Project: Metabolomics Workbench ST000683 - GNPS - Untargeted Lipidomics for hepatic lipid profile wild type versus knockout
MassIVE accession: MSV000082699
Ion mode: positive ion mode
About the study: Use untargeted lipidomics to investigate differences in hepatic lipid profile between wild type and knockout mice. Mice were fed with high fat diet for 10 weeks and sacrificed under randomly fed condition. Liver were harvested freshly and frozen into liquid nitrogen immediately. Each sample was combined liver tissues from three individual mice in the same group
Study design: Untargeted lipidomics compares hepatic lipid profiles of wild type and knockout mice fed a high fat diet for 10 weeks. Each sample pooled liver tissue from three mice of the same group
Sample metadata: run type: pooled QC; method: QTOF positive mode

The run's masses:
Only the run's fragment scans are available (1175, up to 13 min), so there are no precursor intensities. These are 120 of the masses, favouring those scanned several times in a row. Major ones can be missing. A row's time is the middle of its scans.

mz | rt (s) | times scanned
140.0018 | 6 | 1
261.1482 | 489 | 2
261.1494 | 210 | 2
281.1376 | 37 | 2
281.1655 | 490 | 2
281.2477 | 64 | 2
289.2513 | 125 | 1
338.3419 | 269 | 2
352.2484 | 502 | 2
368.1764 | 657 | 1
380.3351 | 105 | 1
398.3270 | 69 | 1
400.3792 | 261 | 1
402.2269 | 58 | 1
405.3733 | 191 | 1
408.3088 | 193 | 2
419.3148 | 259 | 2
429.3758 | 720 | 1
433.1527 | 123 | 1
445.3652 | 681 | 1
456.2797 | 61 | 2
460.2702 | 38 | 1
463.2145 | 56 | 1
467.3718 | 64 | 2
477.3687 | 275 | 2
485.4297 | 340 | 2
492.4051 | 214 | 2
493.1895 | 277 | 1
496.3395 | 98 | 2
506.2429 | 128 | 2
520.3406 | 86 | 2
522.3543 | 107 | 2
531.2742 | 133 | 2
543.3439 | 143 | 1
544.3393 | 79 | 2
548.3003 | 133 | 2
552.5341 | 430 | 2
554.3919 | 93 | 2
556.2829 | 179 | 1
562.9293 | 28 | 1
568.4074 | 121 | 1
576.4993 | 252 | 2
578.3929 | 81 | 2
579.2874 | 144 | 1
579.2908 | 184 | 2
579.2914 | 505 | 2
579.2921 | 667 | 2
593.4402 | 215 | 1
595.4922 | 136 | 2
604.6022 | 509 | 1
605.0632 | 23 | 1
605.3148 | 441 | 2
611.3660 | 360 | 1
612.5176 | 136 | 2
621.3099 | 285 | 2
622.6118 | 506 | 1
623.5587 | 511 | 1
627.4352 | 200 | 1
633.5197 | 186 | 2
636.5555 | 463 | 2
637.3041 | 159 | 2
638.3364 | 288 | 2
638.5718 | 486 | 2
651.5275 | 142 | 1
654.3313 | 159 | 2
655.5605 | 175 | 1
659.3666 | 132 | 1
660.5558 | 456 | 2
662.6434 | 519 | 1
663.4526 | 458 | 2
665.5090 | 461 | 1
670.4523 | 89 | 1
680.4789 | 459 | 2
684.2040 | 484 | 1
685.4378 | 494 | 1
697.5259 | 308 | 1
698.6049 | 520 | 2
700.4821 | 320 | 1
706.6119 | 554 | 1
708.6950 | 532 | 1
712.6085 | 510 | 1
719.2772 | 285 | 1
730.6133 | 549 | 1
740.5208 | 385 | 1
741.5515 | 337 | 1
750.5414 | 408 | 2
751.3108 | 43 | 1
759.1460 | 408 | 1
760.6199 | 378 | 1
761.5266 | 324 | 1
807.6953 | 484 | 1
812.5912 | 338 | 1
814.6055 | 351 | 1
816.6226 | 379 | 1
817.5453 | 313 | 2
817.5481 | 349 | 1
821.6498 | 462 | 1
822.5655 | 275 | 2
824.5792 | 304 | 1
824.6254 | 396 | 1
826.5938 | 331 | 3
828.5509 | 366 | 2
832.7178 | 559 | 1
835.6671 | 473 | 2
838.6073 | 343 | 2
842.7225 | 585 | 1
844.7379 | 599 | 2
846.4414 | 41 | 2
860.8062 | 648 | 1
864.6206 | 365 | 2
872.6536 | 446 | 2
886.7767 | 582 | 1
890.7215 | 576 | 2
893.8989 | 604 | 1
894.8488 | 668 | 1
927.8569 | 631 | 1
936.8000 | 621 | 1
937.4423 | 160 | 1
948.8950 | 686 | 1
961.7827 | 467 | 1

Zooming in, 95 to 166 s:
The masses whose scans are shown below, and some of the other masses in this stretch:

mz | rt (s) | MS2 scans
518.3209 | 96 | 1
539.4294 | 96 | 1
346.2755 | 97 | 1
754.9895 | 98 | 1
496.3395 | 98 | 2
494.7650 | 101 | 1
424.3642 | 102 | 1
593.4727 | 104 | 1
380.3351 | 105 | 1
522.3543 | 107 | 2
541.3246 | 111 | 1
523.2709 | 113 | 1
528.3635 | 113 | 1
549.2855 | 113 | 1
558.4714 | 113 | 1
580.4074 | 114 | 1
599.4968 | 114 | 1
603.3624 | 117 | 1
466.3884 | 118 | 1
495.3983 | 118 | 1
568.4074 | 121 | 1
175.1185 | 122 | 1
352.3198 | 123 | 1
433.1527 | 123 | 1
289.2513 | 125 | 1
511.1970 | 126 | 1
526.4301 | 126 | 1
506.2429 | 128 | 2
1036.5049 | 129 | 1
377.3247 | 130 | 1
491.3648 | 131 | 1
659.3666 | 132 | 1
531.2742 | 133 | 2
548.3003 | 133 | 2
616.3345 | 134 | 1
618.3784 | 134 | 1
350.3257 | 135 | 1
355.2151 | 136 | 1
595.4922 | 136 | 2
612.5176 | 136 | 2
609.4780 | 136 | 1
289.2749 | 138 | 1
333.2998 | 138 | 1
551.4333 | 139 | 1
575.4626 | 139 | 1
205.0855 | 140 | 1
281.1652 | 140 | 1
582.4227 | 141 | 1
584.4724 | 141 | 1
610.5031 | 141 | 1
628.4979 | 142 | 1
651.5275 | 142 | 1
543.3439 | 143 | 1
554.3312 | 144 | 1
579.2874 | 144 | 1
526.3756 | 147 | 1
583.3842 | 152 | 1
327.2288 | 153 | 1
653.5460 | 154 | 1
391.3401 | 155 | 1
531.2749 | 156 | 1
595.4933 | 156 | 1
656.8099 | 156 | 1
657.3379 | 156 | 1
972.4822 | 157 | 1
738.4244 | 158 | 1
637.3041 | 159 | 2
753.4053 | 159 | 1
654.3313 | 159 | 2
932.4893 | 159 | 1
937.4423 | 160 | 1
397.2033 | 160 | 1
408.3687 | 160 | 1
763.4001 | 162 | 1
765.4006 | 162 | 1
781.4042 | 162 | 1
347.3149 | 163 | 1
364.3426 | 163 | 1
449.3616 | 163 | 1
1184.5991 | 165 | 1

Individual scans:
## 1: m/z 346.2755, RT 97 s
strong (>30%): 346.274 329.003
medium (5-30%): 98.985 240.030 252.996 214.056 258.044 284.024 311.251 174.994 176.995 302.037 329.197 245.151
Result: No annotation.

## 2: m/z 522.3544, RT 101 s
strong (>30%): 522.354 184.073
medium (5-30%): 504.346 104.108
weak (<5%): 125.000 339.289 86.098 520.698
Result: [M+H]+ of LPC 18:1, C26H52NO7P (rule-based lipid annotation).
Peaks: 104.108 C5H14NO+; 125.000 C2H6O4P+; 184.073 C5H15NO4P+; 339.289 C21H39O3+; 504.346 C26H51NO6P+; 522.354 C26H53NO7P+ precursor

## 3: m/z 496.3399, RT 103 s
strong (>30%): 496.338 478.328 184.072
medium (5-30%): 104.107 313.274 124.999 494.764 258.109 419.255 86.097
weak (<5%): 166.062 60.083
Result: Fragments are those of a lysophosphatidylcholine. Mass fits LPC 16:0, C24H50NO7P, as [M+H]+.
Peaks: 86.097 C5H12N+; 104.107 C5H14NO+; 124.999 C2H6O4P+; 166.062 C5H13NO3P+; 258.109 C8H21NO6P+; 313.274 C19H37O3+; 419.255 C21H40O6P+; 478.328 C24H49NO6P+; 496.338 C24H51NO7P+ precursor

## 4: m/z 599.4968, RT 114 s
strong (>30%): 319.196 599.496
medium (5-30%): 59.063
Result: Best ion formula, uncertain: C34H67N2O6+. This ion alone may not settle the call.

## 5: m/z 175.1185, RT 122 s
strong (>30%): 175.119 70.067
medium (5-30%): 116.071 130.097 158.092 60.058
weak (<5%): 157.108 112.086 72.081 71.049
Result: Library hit: Arginine; C6H14N4O2; [M+H]+; N=C(N)NCCCC(N)C(=O)O. (Organic acids and derivatives / Carboxylic acids and derivatives).
Peaks: 71.049 C4H7O+; 72.081 C4H10N+; 116.071 C5H10NO2+; 130.097 C5H12N3O+; 157.108 C6H13N4O+; 158.092 C6H12N3O2+; 175.119 C6H15N4O2+ precursor

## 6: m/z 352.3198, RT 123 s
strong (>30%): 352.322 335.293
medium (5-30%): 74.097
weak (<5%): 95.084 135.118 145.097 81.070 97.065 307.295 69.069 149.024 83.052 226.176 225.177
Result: Best ion formula, uncertain: C22H42NO2+. A better scan would help confirm this. Confidence 0.80.
Peaks: 69.069 C5H9+; 74.097 C4H12N+; 81.070 C6H9+; 97.065 C6H9O+; 335.293 C22H39O2+; 352.322 C22H42NO2+ precursor

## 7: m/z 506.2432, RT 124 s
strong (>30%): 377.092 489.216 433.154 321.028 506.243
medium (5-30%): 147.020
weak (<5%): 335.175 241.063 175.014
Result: C23H42NO7P2+; most likely C23H38O7P2 as [M+NH4]+. No structure assigned. Confidence 0.81.
Peaks: 147.020 C5H8O3P+; 321.028 C11H15O7P2+; 377.092 C15H23O7P2+; 433.154 C19H31O7P2+; 489.216 C23H39O7P2+; 506.243 C23H42NO7P2+ precursor
Possible structures for C23H38O7P2 [M+NH4]+ (probability): CC(C)(C)c1cc(C(C)(C)C)c(OP2OCC3(CO2)COP(=O)(O)OC3)c(C(C)(C)C)c1 (in silico) 18%; other 82%

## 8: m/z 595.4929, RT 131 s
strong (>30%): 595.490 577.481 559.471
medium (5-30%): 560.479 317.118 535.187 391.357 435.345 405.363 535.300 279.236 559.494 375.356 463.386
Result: C36H67O6+; most likely C36H66O6 as [M+H]+. No structure assigned. Confidence 0.79.
Peaks: 391.357 C26H47O2+; 435.345 C27H47O4+; 559.471 C36H63O4+; 560.479 C36H64O4+•; 577.481 C36H65O5+; 595.490 C36H67O6+ precursor

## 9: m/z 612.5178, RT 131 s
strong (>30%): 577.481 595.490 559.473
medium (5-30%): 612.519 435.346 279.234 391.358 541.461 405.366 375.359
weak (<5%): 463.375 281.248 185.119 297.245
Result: Appears at about the same time as scan 8, and together they fit one molecule, C36H66O6, as [M+H]+ there and [M+NH4]+ here. The ion is then C36H70NO6+.
Peaks: 391.358 C26H47O2+; 541.461 C36H61O3+; 559.473 C36H63O4+; 577.481 C36H65O5+; 595.490 C36H67O6+; 612.519 C36H70NO6+ precursor

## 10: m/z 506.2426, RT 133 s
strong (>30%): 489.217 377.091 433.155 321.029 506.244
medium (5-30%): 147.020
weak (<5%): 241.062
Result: C23H42NO7P2+; most likely C23H38O7P2 as [M+NH4]+. No structure assigned. Confidence 0.81.
Peaks: 147.020 C5H8O3P+; 321.029 C11H15O7P2+; 377.091 C15H23O7P2+; 433.155 C19H31O7P2+; 489.217 C23H39O7P2+; 506.244 C23H42NO7P2+ precursor
Possible structures for C23H38O7P2 [M+NH4]+ (probability): CC(C)(C)c1cc(C(C)(C)C)c(OP2OCC3(CO2)COP(=O)(O)OC3)c(C(C)(C)C)c1 (in silico) 18%; other 82%

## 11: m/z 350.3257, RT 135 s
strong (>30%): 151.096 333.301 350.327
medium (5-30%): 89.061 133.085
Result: [M+NH4]+ of C19H40O4; a weak lead is 2-[2-(2-tridecoxyethoxy)ethoxy]ethanol, CCCCCCCCCCCCCOCCOCCOCCO or something close to it. Confidence 0.51. Class: Organooxygen compounds.
Peaks: 151.096 C6H15O4+; 333.301 C19H41O4+; 350.327 C19H44NO4+ precursor

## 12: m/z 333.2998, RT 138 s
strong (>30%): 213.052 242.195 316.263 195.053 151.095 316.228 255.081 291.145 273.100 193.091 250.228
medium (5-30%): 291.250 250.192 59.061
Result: Comes out with scan 11, and together they fit one molecule, C19H40O4, as [M+NH4]+ there and [M+H]+ here. That would make the ion C19H41O4+.

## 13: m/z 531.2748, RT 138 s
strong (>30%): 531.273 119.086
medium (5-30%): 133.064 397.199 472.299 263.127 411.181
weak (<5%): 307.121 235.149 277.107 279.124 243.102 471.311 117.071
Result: Best ion formula, uncertain: C33H39O6+. This ion alone may not settle the call. Confidence 0.86.
Peaks: 119.086 C9H11+; 133.064 C9H9O+; 235.149 C18H19+; 263.127 C15H19O4+; 397.199 C24H29O5+; 411.181 C24H27O6+; 531.273 C33H39O6+ precursor

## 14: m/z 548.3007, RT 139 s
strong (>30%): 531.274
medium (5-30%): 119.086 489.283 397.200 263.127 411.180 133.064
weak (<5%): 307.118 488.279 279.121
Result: C33H42NO6+; most likely C33H38O6 as [M+NH4]+. No structure assigned. Confidence 0.90.
Peaks: 119.086 C9H11+; 133.064 C9H9O+; 263.127 C15H19O4+; 307.118 C16H19O6+; 397.200 C24H29O5+; 411.180 C24H27O6+; 531.274 C33H39O6+

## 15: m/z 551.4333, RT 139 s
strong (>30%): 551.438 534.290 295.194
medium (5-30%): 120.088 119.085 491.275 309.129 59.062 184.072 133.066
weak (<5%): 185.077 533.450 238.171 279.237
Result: Fragments with one fitting formula: 119.085 C9H11+.

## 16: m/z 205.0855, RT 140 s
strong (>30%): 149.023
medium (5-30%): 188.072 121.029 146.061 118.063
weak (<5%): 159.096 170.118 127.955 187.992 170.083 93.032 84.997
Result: Best ion formula, uncertain: C12H13O3+. This spectrum alone may not be enough to confirm it. Confidence 0.76.
Peaks: 149.023 C8H5O3+
Possible structures for C12H14O4 [M+H-H2O]+ (probability): Monobutyl phthalate, CCCCOC(=O)c1ccccc1C(=O)O 51%; other 49%

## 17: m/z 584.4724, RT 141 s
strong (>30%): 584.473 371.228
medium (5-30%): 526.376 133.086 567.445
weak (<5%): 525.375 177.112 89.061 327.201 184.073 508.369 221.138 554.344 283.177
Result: [M+NH4]+ of C30H62O9; a weak lead is CCCCCCCCCCCCCCOCCOCCOCCOCCOCCOCCOCCOCCO or something close to it. Confidence 0.51. Class: Organooxygen compounds.
Peaks: 133.086 C6H13O3+; 177.112 C8H17O4+; 221.138 C10H21O5+; 327.201 C14H31O8+; 371.228 C16H35O9+; 567.445 C30H63O9+; 584.473 C30H66NO9+ precursor
Possible structures for C30H62O9 [M+NH4]+ (probability): CCCCCCCCCCCCCCOCCOCCOCCOCCOCCOCCOCCOCCO 39%; CCCCCCCCCCCCC(C)OCCOCCOCCOCCOCCOCCOCCOCCO (in silico) 5%; other 56%

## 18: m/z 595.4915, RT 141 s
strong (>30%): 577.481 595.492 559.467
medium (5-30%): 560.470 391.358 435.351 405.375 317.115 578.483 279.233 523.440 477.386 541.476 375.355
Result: Best ion formula, uncertain: C36H67O6+. This ion alone may not settle the call. Confidence 0.64.
Peaks: 279.233 C18H31O2+; 391.358 C26H47O2+; 405.375 C27H49O2+; 577.481 C36H65O5+; 595.492 C36H67O6+ precursor

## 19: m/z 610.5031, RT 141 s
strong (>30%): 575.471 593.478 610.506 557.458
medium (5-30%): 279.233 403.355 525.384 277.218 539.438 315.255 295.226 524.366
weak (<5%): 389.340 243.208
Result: C36H68NO6+; most likely C36H64O6 as [M+NH4]+. No structure assigned. Confidence 0.97.
Peaks: 277.218 C18H29O2+; 279.233 C18H31O2+; 295.226 C18H31O3+; 389.340 C26H45O2+; 403.355 C27H47O2+; 557.458 C36H61O4+; 593.478 C36H65O6+; 610.506 C36H68NO6+ precursor

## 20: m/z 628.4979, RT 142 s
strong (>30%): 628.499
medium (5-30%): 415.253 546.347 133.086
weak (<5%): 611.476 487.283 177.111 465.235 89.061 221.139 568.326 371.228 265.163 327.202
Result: C32H70NO10+; most likely C32H66O10 as [M+NH4]+. No structure assigned. Confidence 0.85. Class: Organooxygen compounds.
Peaks: 133.086 C6H13O3+; 177.111 C8H17O4+; 221.139 C10H21O5+; 371.228 C16H35O9+; 415.253 C18H39O10+; 611.476 C32H67O10+; 628.499 C32H70NO10+ precursor
Possible structures for C32H66O10 [M+NH4]+ (probability): CCCCCCCCCCCCCCOCCOCCOCCOCCOCCOCCOCCOCCOCCO 44%; CCCCCCCCCCCCC(C)OCCOCCOCCOCCOCCOCCOCCOCCOCCO (in silico) 3%; other 53%

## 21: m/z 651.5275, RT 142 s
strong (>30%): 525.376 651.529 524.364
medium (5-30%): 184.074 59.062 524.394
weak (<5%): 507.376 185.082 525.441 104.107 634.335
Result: Best ion formula, uncertain: C38H71N2O6+. This ion alone may not settle the call.

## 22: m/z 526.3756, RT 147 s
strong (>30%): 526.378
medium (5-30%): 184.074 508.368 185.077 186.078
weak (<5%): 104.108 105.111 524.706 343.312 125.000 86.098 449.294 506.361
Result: Best ion formula, uncertain: C26H55NO7P+. The selected precursor is its M+2 isotope peak.

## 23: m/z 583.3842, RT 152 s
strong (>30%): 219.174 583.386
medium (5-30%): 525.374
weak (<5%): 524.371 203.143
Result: Best ion formula, uncertain: C33H51N4O5+. Confidence 0.57.
Peaks: 219.174 C15H23O+; 583.386 C33H51N4O5+ precursor
Possible structures for C33H47N3O5 [M+NH4]+ (probability): CC(C)(C)c1cc(Cn2c(=O)[nH]c(=O)n(Cc3cc(C(C)(C)C)c(O)c(C(C)(C)C)c3)c2=O)cc(C(C)(C)C)c1O 46%; other 54%

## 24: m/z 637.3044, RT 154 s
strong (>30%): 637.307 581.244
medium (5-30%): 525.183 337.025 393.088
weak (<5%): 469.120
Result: Best ion formula, uncertain: C33H51O8P2+. This ion alone may not settle the call. Confidence 0.76.
Peaks: 393.088 C15H23O8P2+; 469.120 C21H27O8P2+; 525.183 C25H35O8P2+; 581.244 C29H43O8P2+; 637.307 C33H51O8P2+ precursor

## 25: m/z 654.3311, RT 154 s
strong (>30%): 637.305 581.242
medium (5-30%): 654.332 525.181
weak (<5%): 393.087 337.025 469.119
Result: Tentatively CC(C)(C)c1ccc(OP2(=O)OCC3(CO2)COP(=O)(Oc2ccc(C(C)(C)C)cc2C(C)(C)C)OC3)c(C(C)(C)C)c1 (C33H50O8P2, [M+NH4]+). Confidence 0.63.
Peaks: 393.087 C15H23O8P2+; 525.181 C25H35O8P2+; 581.242 C29H43O8P2+; 637.305 C33H51O8P2+; 654.332 C33H54NO8P2+ precursor
Possible structures for C33H50O8P2 [M+NH4]+ (probability): CC(C)(C)c1ccc(OP2(=O)OCC3(CO2)COP(=O)(Oc2ccc(C(C)(C)C)cc2C(C)(C)C)OC3)c(C(C)(C)C)c1 63%; other 37%

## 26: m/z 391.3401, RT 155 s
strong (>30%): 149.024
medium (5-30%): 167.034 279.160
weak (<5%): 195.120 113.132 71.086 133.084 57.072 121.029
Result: Best ion formula, uncertain: C22H47O5+. A better scan would help confirm this.

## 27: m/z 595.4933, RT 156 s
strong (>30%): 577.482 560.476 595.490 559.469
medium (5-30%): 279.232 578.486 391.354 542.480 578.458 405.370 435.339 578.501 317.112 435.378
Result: Best ion formula, uncertain: C36H67O6+. This spectrum alone may not be enough to confirm it.

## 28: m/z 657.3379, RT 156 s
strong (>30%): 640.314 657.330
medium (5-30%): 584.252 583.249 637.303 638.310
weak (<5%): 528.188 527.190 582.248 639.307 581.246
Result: Neutral losses: NH3 to 640.314. Candidate ion formulas, none certain: C35H49N2O10+, score 0.28.

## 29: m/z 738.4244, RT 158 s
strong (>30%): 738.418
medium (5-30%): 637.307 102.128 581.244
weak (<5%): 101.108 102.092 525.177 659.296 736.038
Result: Fragments with one fitting formula: 102.128 C6H16N+, 102.092 C5H12NO+, 101.108 C5H13N2+.

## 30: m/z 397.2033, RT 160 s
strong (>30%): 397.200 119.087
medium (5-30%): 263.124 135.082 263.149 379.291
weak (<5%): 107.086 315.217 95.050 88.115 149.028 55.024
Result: Fragments with one fitting formula: 107.086 C8H11+, 95.050 C6H7O+.

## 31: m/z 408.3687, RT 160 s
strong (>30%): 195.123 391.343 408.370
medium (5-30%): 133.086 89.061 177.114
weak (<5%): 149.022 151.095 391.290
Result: [M+NH4]+ of C22H46O5; a weak lead is 2-[2-[2-(2-tetradecoxyethoxy)ethoxy]ethoxy]ethanol, CCCCCCCCCCCCCCOCCOCCOCCOCCO or something close to it. Confidence 0.51. Class: Organooxygen compounds.
Peaks: 195.123 C8H19O5+; 391.343 C22H47O5+; 408.370 C22H50NO5+ precursor

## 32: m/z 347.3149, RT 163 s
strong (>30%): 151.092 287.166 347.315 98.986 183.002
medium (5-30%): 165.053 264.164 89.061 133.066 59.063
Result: Ion formula C20H43O4+; adduct and structure open. This ion alone may not settle the call.

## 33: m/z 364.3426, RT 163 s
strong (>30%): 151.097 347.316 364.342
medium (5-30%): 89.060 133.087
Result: [M+NH4]+ of C20H42O4; probably 2-[2-(2-tetradecoxyethoxy)ethoxy]ethanol, CCCCCCCCCCCCCCOCCOCCOCCO or a near isomer. Confidence 0.72. Class: Organooxygen compounds.
Peaks: 151.097 C6H15O4+; 347.316 C20H43O4+; 364.342 C20H46NO4+ precursor

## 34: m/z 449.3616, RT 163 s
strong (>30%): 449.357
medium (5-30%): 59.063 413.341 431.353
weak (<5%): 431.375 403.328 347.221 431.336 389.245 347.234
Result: Neutral losses: H2O to 431.353, 2 H2O to 413.341.

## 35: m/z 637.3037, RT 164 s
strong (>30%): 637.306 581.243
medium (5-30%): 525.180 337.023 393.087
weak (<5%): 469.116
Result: Comes out with scan 25, and the two masses fit one molecule, C33H50O8P2, as [M+NH4]+ there and [M+H]+ here. The ion is then C33H51O8P2+.
Peaks: 337.023 C11H15O8P2+; 393.087 C15H23O8P2+; 469.116 C21H27O8P2+; 525.180 C25H35O8P2+; 581.243 C29H43O8P2+; 637.306 C33H51O8P2+ precursor

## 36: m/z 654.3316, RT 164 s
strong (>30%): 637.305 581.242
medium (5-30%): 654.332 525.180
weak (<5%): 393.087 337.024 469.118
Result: Tentatively CC(C)(C)c1ccc(OP2(=O)OCC3(CO2)COP(=O)(Oc2ccc(C(C)(C)C)cc2C(C)(C)C)OC3)c(C(C)(C)C)c1 (C33H50O8P2, [M+NH4]+). Confidence 0.63.
Peaks: 525.180 C25H35O8P2+; 581.242 C29H43O8P2+; 637.305 C33H51O8P2+; 654.332 C33H54NO8P2+ precursor
Possible structures for C33H50O8P2 [M+NH4]+ (probability): CC(C)(C)c1ccc(OP2(=O)OCC3(CO2)COP(=O)(Oc2ccc(C(C)(C)C)cc2C(C)(C)C)OC3)c(C(C)(C)C)c1 63%; other 37%

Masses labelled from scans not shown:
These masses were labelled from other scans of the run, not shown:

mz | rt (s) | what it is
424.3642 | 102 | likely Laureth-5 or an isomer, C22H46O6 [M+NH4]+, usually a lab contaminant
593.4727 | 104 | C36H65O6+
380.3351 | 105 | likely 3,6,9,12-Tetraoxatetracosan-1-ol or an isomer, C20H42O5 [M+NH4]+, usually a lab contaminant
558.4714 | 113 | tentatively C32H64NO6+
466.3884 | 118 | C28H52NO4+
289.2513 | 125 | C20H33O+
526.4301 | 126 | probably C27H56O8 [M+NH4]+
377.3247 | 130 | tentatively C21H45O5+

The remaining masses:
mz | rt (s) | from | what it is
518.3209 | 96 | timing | probably [M+Na]+ of the molecule that gives 496.3395 (LPC 16:0)
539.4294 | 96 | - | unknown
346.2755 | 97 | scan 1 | unknown
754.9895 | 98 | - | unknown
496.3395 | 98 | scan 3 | LPC 16:0, C24H50NO7P [M+H]+
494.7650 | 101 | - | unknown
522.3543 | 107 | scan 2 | LPC 18:1, C26H52NO7P [M+H]+
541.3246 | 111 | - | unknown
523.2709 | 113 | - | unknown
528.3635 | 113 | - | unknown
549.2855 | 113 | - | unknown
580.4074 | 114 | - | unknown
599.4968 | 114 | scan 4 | tentatively C34H67N2O6+
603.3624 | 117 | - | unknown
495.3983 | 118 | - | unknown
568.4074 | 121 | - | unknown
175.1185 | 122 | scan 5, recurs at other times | putatively Arginine, C6H14N4O2 [M+H]+ (perhaps background, or a peak's tail)
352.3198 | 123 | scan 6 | tentatively C22H42NO2+
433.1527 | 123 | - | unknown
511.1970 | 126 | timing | probably [M+Na]+ of the molecule that gives 506.2429 (C23H38O7P2)
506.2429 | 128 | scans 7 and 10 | probably C23H38O7P2 [M+NH4]+
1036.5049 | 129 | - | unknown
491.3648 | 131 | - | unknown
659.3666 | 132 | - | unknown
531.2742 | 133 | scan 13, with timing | probably [M+H]+ of the molecule that gives 548.3003 (C33H38O6)
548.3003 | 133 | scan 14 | probably C33H38O6 [M+NH4]+
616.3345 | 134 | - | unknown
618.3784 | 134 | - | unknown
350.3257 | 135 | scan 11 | tentatively 2-[2-(2-tridecoxyethoxy)ethoxy]ethanol or an isomer, C19H40O4 [M+NH4]+, usually a lab contaminant
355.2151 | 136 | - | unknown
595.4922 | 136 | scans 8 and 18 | probably C36H66O6 [M+H]+
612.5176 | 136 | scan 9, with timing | probably [M+NH4]+ of the molecule that gives 595.4922 (C36H66O6)
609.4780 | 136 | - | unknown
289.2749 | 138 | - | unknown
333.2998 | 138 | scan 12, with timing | probably [M+H]+ of the molecule that gives 350.3257 (tentatively 2-[2-(2-tridecoxyethoxy)ethoxy]ethanol or an isomer), usually a lab contaminant
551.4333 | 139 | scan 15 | unknown
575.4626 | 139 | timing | probably [M+H-H2O]+ of the molecule that gives 610.5031 (C36H64O6)
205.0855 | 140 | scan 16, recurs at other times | tentatively C12H13O3+ (perhaps background, or a peak's tail)
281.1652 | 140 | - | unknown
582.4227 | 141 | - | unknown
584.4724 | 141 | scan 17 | tentatively CCCCCCCCCCCCCCOCCOCCOCCOCCOCCOCCOCCOCCO or an isomer, C30H62O9 [M+NH4]+, usually a lab contaminant
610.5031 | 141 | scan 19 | probably C36H64O6 [M+NH4]+
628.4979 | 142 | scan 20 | probably C32H66O10 [M+NH4]+
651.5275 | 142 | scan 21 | tentatively C38H71N2O6+
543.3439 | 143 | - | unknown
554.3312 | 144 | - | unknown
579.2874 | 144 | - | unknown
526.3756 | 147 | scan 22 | perhaps an isotope peak of C26H55NO7P+
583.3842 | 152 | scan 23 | tentatively C33H51N4O5+
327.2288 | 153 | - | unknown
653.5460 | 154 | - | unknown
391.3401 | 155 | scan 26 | tentatively C22H47O5+
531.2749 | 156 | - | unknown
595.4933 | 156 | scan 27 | tentatively C36H67O6+
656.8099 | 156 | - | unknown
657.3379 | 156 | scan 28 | unknown
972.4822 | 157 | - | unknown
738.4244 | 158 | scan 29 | unknown
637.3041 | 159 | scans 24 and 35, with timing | probably [M+H]+ of the molecule that gives 654.3313 (C33H50O8P2), usually a lab contaminant
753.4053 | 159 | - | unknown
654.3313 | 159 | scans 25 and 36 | tentatively CC(C)(C)c1ccc(OP2(=O)OCC3(CO2)COP(=O)(Oc2ccc(C(C)(C)C)cc2C(C)(C)C)OC3)c(C(C)(C)C)c1, C33H50O8P2 [M+NH4]+, usually a lab contaminant
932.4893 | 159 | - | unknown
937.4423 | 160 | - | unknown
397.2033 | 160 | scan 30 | unknown
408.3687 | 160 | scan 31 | tentatively 2-[2-[2-(2-tetradecoxyethoxy)ethoxy]ethoxy]ethanol or an isomer, C22H46O5 [M+NH4]+, usually a lab contaminant
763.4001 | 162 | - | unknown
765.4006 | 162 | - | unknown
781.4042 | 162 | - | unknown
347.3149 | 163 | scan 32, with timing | probably [M+H]+ of the molecule that gives 364.3426 (likely 2-[2-(2-tetradecoxyethoxy)ethoxy]ethanol or an isomer), usually a lab contaminant
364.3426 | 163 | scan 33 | likely 2-[2-(2-tetradecoxyethoxy)ethoxy]ethanol or an isomer, C20H42O4 [M+NH4]+, usually a lab contaminant
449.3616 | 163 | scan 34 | unknown
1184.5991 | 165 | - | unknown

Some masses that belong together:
- At 98 s, 2 masses probably come from one molecule, LPC 16:0 (C24H50NO7P): 496.3395 [M+H]+ and 518.3209 [M+Na]+.
- At 128 s, 2 masses probably come from one molecule, C23H38O7P2: 506.2429 [M+NH4]+ and 511.1970 [M+Na]+.
- At 133 s, 2 masses probably come from one molecule, C33H38O6: 548.3003 [M+NH4]+ and 531.2742 [M+H]+.
- At 135 s, 2 masses probably come from one molecule, tentatively 2-[2-(2-tridecoxyethoxy)ethoxy]ethanol or an isomer (C19H40O4), usually a lab contaminant: 350.3257 [M+NH4]+ and 333.2998 [M+H]+.
- At 136 s, 2 masses probably come from one molecule, C36H66O6: 595.4922 [M+H]+ and 612.5176 [M+NH4]+.
- At 141 s, 2 masses probably come from one molecule, C36H64O6: 610.5031 [M+NH4]+ and 575.4626 [M+H-H2O]+.
- At 159 s, 2 masses probably come from one molecule, tentatively CC(C)(C)c1ccc(OP2(=O)OCC3(CO2)COP(=O)(Oc2ccc(C(C)(C)C)cc2C(C)(C)C)OC3)c(C(C)(C)C)c1 (C33H50O8P2), usually a lab contaminant: 654.3313 [M+NH4]+ and 637.3041 [M+H]+.
- At 163 s, 2 masses probably come from one molecule, likely 2-[2-(2-tetradecoxyethoxy)ethoxy]ethanol or an isomer (C20H42O4), usually a lab contaminant: 364.3426 [M+NH4]+ and 347.3149 [M+H]+.